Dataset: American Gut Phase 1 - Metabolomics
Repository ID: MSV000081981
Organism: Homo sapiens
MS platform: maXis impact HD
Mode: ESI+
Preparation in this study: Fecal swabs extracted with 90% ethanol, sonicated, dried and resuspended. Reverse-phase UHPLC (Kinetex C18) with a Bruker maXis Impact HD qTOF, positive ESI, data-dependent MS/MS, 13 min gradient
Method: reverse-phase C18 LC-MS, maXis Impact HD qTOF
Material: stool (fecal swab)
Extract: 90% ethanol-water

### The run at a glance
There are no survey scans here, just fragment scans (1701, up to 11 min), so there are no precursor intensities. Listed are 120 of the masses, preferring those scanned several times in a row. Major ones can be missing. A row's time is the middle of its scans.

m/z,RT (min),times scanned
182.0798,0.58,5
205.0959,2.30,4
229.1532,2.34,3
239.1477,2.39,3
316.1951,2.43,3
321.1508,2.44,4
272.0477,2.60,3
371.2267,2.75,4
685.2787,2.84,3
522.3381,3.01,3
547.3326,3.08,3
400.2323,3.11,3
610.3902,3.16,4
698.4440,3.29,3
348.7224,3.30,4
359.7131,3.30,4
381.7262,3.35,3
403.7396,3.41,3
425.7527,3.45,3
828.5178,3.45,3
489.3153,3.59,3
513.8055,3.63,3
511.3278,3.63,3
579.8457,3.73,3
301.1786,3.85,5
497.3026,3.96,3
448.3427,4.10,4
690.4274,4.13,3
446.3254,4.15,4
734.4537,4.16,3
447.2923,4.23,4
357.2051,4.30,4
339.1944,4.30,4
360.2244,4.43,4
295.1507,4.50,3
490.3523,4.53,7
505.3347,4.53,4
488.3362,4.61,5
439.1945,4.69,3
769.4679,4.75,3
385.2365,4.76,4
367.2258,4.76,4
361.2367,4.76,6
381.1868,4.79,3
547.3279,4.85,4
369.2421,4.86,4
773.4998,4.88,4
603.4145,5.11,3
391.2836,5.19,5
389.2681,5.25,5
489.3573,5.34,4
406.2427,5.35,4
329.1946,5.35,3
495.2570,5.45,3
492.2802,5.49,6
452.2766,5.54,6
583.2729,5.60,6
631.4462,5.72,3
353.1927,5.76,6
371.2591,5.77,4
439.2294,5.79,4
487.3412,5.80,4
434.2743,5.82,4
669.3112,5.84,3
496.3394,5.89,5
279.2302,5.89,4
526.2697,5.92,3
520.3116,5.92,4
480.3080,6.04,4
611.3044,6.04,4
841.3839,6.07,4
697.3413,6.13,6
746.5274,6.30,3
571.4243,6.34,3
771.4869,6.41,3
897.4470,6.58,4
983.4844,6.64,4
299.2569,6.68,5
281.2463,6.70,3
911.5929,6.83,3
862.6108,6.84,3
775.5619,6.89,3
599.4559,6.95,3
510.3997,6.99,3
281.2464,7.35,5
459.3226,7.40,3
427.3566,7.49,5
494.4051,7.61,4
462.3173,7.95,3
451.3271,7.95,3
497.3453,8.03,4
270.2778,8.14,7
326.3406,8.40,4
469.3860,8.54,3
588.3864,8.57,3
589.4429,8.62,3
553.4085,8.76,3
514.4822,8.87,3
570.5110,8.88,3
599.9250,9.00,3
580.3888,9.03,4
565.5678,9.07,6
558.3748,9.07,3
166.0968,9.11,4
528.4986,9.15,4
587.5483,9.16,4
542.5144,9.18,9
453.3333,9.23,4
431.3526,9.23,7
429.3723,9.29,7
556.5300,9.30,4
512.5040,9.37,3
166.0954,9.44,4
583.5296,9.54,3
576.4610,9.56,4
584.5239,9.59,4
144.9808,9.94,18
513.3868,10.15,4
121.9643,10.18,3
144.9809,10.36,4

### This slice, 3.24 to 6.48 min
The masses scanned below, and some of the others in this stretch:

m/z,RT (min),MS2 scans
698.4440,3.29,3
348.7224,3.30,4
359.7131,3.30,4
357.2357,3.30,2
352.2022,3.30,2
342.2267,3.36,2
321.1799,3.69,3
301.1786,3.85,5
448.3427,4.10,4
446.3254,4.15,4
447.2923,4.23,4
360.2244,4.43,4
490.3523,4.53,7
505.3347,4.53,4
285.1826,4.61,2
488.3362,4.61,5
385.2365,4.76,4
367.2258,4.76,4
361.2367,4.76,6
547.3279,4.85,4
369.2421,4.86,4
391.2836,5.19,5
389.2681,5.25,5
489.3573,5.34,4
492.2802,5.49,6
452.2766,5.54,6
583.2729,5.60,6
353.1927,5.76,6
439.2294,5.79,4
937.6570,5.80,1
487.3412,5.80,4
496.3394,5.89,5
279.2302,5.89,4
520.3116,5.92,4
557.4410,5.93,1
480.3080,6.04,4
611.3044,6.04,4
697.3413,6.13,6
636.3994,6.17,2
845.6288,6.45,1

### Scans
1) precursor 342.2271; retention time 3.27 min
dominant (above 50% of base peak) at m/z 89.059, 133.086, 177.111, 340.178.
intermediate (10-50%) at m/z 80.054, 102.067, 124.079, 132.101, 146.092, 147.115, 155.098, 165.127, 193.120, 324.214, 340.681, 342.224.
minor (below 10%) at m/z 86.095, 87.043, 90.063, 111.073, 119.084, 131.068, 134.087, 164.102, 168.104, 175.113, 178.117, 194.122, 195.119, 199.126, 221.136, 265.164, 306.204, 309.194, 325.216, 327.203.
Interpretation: Ion C18H32NO5+, likely [M+H]+ of C18H31NO5; structure open. This scan alone may not settle the call. (p = 0.79).
Assigned peaks:
  342.224 C18H32NO5+ (precursor)
  324.214 C18H30NO4+
  193.120 C12H17O2+
  165.127 C11H17O+
  147.115 C11H15+
  132.101 C6H14NO2+
  119.084 C9H11+
  87.043 C4H7O2+
  86.095 C5H12N+

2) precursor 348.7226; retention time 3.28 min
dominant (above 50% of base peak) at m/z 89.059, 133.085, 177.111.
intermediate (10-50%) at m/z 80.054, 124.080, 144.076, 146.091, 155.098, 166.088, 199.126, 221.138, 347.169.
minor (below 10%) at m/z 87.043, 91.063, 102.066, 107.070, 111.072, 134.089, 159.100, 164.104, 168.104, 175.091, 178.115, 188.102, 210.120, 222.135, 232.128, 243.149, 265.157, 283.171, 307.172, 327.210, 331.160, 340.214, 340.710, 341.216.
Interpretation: Low-mass fragments fit 146.091 C5H12N3O2+, 133.085 C6H13O3+, 89.059 C4H9O2+, 87.043 C4H7O2+. Commonly read as 133.085 (polyethylene glycol unit), 89.059 (polyethylene glycol unit), though other structures fit. No confident formula. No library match.

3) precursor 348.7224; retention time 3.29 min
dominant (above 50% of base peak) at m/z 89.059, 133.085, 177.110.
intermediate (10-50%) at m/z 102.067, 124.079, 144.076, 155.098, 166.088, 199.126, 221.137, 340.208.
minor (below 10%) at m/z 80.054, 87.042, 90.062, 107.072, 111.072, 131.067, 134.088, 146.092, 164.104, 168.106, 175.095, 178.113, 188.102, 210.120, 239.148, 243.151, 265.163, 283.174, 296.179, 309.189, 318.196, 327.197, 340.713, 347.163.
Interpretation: Low-mass fragments fit 133.085 C6H13O3+, 89.059 C4H9O2+. Commonly read as 133.085 (polyethylene glycol unit), 89.059 (polyethylene glycol unit), though other structures fit. No confident formula. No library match.

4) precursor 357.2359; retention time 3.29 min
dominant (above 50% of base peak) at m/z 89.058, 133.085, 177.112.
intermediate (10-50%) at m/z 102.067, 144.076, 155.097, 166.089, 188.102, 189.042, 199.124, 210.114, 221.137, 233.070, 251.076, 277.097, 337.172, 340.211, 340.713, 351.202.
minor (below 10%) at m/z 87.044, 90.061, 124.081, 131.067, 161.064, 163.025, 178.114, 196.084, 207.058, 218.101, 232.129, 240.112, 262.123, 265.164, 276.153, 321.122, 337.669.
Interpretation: Low-mass fragments fit 89.058 C4H9O2+, 87.044 C4H7O2+. Commonly read as 89.058 (polyethylene glycol unit), though other structures fit. No confident formula. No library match.

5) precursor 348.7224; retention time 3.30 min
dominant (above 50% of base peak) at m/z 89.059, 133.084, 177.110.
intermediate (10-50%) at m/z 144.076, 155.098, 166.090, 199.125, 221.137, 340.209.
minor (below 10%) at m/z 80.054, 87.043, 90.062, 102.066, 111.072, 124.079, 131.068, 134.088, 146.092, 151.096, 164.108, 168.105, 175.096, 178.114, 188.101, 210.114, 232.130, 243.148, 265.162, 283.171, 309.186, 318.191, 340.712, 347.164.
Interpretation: Low-mass fragments fit 89.059 C4H9O2+, 87.043 C4H7O2+. Commonly read as 89.059 (polyethylene glycol unit), though other structures fit. No confident formula. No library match.

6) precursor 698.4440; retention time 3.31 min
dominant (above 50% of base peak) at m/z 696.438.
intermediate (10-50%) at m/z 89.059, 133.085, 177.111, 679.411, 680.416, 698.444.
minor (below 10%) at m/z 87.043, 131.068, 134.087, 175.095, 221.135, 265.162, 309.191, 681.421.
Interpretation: Low-mass fragments fit 89.059 C4H9O2+, 87.043 C4H7O2+. Commonly read as 89.059 (polyethylene glycol unit), though other structures fit. No confident formula. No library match.

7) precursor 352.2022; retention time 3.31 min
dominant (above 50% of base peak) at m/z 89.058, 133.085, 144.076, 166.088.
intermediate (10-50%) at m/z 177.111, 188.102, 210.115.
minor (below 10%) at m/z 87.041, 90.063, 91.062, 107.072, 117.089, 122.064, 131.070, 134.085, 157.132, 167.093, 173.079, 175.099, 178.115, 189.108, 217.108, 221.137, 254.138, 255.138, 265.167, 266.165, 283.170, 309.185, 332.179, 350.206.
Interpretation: Low-mass fragments fit 133.085 C6H13O3+, 89.058 C4H9O2+. Commonly read as 133.085 (polyethylene glycol unit), 89.058 (polyethylene glycol unit), though other structures fit. No confident formula. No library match.

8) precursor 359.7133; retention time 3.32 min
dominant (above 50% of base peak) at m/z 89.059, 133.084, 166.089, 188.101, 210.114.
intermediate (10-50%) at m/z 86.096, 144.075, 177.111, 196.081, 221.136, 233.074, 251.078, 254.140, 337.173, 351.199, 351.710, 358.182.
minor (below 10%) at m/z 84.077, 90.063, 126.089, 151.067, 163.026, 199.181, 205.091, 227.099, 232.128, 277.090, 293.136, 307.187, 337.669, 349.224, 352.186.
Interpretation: Low-mass fragments fit 144.075 C5H10N3O2+, 89.059 C4H9O2+, 86.096 C5H12N+. Commonly read as 89.059 (polyethylene glycol unit), 86.096 (leucine or isoleucine immonium), though other structures fit. No confident formula. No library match.

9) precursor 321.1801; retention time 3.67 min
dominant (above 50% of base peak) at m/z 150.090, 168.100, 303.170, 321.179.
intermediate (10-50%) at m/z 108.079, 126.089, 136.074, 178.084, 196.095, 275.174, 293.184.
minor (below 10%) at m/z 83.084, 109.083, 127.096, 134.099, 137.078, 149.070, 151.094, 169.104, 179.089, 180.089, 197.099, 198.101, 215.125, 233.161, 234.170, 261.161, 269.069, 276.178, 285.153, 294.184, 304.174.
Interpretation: Ion C17H25N2O4+, likely [M+H]+ of C17H24N2O4; structure open. (p = 0.92).
Assigned peaks:
  321.179 C17H25N2O4+ (precursor)
  293.184 C16H25N2O3+
  275.174 C16H23N2O2+
  196.095 C10H14NO3+
  178.084 C10H12NO2+
  168.100 C9H14NO2+
  150.090 C9H12NO+
  136.074 C8H10NO+
  126.089 C7H12NO+
  108.079 C7H10N+
  83.084 C6H11+

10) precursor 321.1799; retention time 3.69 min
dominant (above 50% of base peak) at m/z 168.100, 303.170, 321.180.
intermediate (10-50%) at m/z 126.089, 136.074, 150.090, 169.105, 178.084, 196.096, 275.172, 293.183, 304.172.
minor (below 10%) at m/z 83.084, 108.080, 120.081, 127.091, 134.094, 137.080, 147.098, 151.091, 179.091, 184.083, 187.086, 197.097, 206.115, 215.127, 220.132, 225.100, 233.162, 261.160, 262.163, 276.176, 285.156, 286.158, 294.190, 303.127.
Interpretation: Ion C17H25N2O4+, likely [M+H]+ of C17H24N2O4; structure open. (p = 0.90).
Assigned peaks:
  321.180 C17H25N2O4+ (precursor)
  293.183 C16H25N2O3+
  275.172 C16H23N2O2+
  233.162 C14H21N2O+
  215.127 C11H19O4+
  196.096 C10H14NO3+
  178.084 C10H12NO2+
  168.100 C9H14NO2+
  150.090 C9H12NO+
  136.074 C8H10NO+
  126.089 C7H12NO+
  108.080 C7H10N+
  83.084 C6H11+

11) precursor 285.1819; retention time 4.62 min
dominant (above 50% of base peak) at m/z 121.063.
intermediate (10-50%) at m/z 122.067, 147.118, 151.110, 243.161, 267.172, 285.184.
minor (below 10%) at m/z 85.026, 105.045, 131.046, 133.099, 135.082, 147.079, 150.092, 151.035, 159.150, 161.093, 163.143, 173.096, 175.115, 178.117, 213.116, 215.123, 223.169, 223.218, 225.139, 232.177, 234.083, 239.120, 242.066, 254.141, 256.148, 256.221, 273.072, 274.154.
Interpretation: Formula candidates: C14H25N2O4+, score 0.21. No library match.

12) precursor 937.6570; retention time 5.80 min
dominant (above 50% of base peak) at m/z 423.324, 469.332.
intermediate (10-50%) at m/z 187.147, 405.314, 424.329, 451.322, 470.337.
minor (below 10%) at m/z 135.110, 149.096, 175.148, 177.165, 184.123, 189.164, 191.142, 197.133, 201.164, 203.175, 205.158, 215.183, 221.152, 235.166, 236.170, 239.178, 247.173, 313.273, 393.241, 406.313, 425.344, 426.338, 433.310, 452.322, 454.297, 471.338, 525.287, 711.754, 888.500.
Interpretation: Ion formula probably C60H89O8+. (p = 0.70).
Assigned peaks:
  451.322 C23H47O8+
  433.310 C23H45O7+
  423.324 C29H43O2+
  405.314 C29H41O+
  221.152 C14H21O2+
  187.147 C14H19+

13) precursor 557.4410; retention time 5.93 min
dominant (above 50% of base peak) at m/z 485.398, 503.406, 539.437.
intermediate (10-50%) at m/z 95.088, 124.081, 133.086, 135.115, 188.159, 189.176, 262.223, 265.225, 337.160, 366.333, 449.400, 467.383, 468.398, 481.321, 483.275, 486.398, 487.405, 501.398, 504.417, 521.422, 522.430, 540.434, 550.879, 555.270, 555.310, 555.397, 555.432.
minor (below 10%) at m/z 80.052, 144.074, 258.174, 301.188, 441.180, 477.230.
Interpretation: Losses from the precursor: 3 H2O to 503.406. Low-mass fragments fit 135.115 C10H15+, 133.086 C6H13O3+. Commonly read as 133.086 (polyethylene glycol unit), though other structures fit. No confident formula. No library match.

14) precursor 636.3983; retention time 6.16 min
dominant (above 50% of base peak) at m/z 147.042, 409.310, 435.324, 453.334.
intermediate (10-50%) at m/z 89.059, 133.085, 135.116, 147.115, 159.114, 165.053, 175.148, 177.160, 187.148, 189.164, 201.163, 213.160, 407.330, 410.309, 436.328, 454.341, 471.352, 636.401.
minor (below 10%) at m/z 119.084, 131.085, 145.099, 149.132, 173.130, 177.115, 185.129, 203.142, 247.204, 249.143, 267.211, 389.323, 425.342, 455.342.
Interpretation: Low-mass fragments fit 173.130 C13H17+, 149.132 C11H17+, 147.115 C11H15+, 145.099 C11H13+, 135.116 C10H15+, 131.085 C10H11+, 119.084 C9H11+, 89.059 C4H9O2+. No confident formula. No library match.

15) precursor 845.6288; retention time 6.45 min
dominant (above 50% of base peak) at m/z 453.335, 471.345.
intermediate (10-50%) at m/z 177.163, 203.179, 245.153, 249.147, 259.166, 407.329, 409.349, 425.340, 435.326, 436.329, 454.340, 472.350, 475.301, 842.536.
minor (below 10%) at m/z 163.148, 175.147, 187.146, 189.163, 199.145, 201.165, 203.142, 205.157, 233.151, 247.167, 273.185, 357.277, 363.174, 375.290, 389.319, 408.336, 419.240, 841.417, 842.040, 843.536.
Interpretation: Ion formula probably C54H85O7+. (p = 0.59).
Assigned peaks:
  475.301 C28H43O6+
  471.345 C30H47O4+
  453.335 C30H45O3+
  435.326 C23H47O7+
  425.340 C29H45O2+
  419.240 C24H35O6+
  407.329 C29H43O+
  389.319 C29H41+
  357.277 C24H37O2+
  259.166 C17H23O2+
  249.147 C15H21O3+
  247.167 C16H23O2+
  245.153 C16H21O2+
  233.151 C15H21O2+
  205.157 C14H21O+
  203.142 C14H19O+
  199.145 C15H19+
  189.163 C14H21+
  187.146 C14H19+
  177.163 C13H21+
  175.147 C13H19+

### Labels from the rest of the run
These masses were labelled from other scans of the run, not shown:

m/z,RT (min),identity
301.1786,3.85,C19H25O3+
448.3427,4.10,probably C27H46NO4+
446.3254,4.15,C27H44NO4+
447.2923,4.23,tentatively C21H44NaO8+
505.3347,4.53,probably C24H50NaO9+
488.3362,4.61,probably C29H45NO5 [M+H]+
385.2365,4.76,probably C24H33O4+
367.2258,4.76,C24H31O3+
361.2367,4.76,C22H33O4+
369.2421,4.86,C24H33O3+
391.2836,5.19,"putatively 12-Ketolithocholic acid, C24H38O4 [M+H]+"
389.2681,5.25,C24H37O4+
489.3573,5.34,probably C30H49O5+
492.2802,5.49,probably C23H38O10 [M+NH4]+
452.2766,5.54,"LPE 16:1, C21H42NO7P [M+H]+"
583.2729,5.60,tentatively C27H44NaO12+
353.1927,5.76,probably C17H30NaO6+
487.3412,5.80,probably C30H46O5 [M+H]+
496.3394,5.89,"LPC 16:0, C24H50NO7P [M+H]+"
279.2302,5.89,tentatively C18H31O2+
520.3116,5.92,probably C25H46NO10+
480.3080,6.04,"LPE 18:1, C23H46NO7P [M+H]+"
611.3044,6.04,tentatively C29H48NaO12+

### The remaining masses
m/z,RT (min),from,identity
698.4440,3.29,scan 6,unassigned
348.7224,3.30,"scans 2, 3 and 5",unassigned
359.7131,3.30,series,"likely a PEG-type polymer or detergent, one of a series 44.026 Da apart in neutral mass"
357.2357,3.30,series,"likely a PEG-type polymer or detergent, one of a series 44.026 Da apart in neutral mass"
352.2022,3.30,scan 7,unassigned
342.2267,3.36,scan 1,probably C18H31NO5 [M+H]+
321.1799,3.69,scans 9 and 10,probably C17H24N2O4 [M+H]+
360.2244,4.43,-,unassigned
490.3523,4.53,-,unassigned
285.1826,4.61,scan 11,unassigned
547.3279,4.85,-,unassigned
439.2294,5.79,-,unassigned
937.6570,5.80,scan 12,tentatively C60H89O8+
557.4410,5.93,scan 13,unassigned
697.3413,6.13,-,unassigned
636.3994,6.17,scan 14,unassigned
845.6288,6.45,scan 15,tentatively C54H85O7+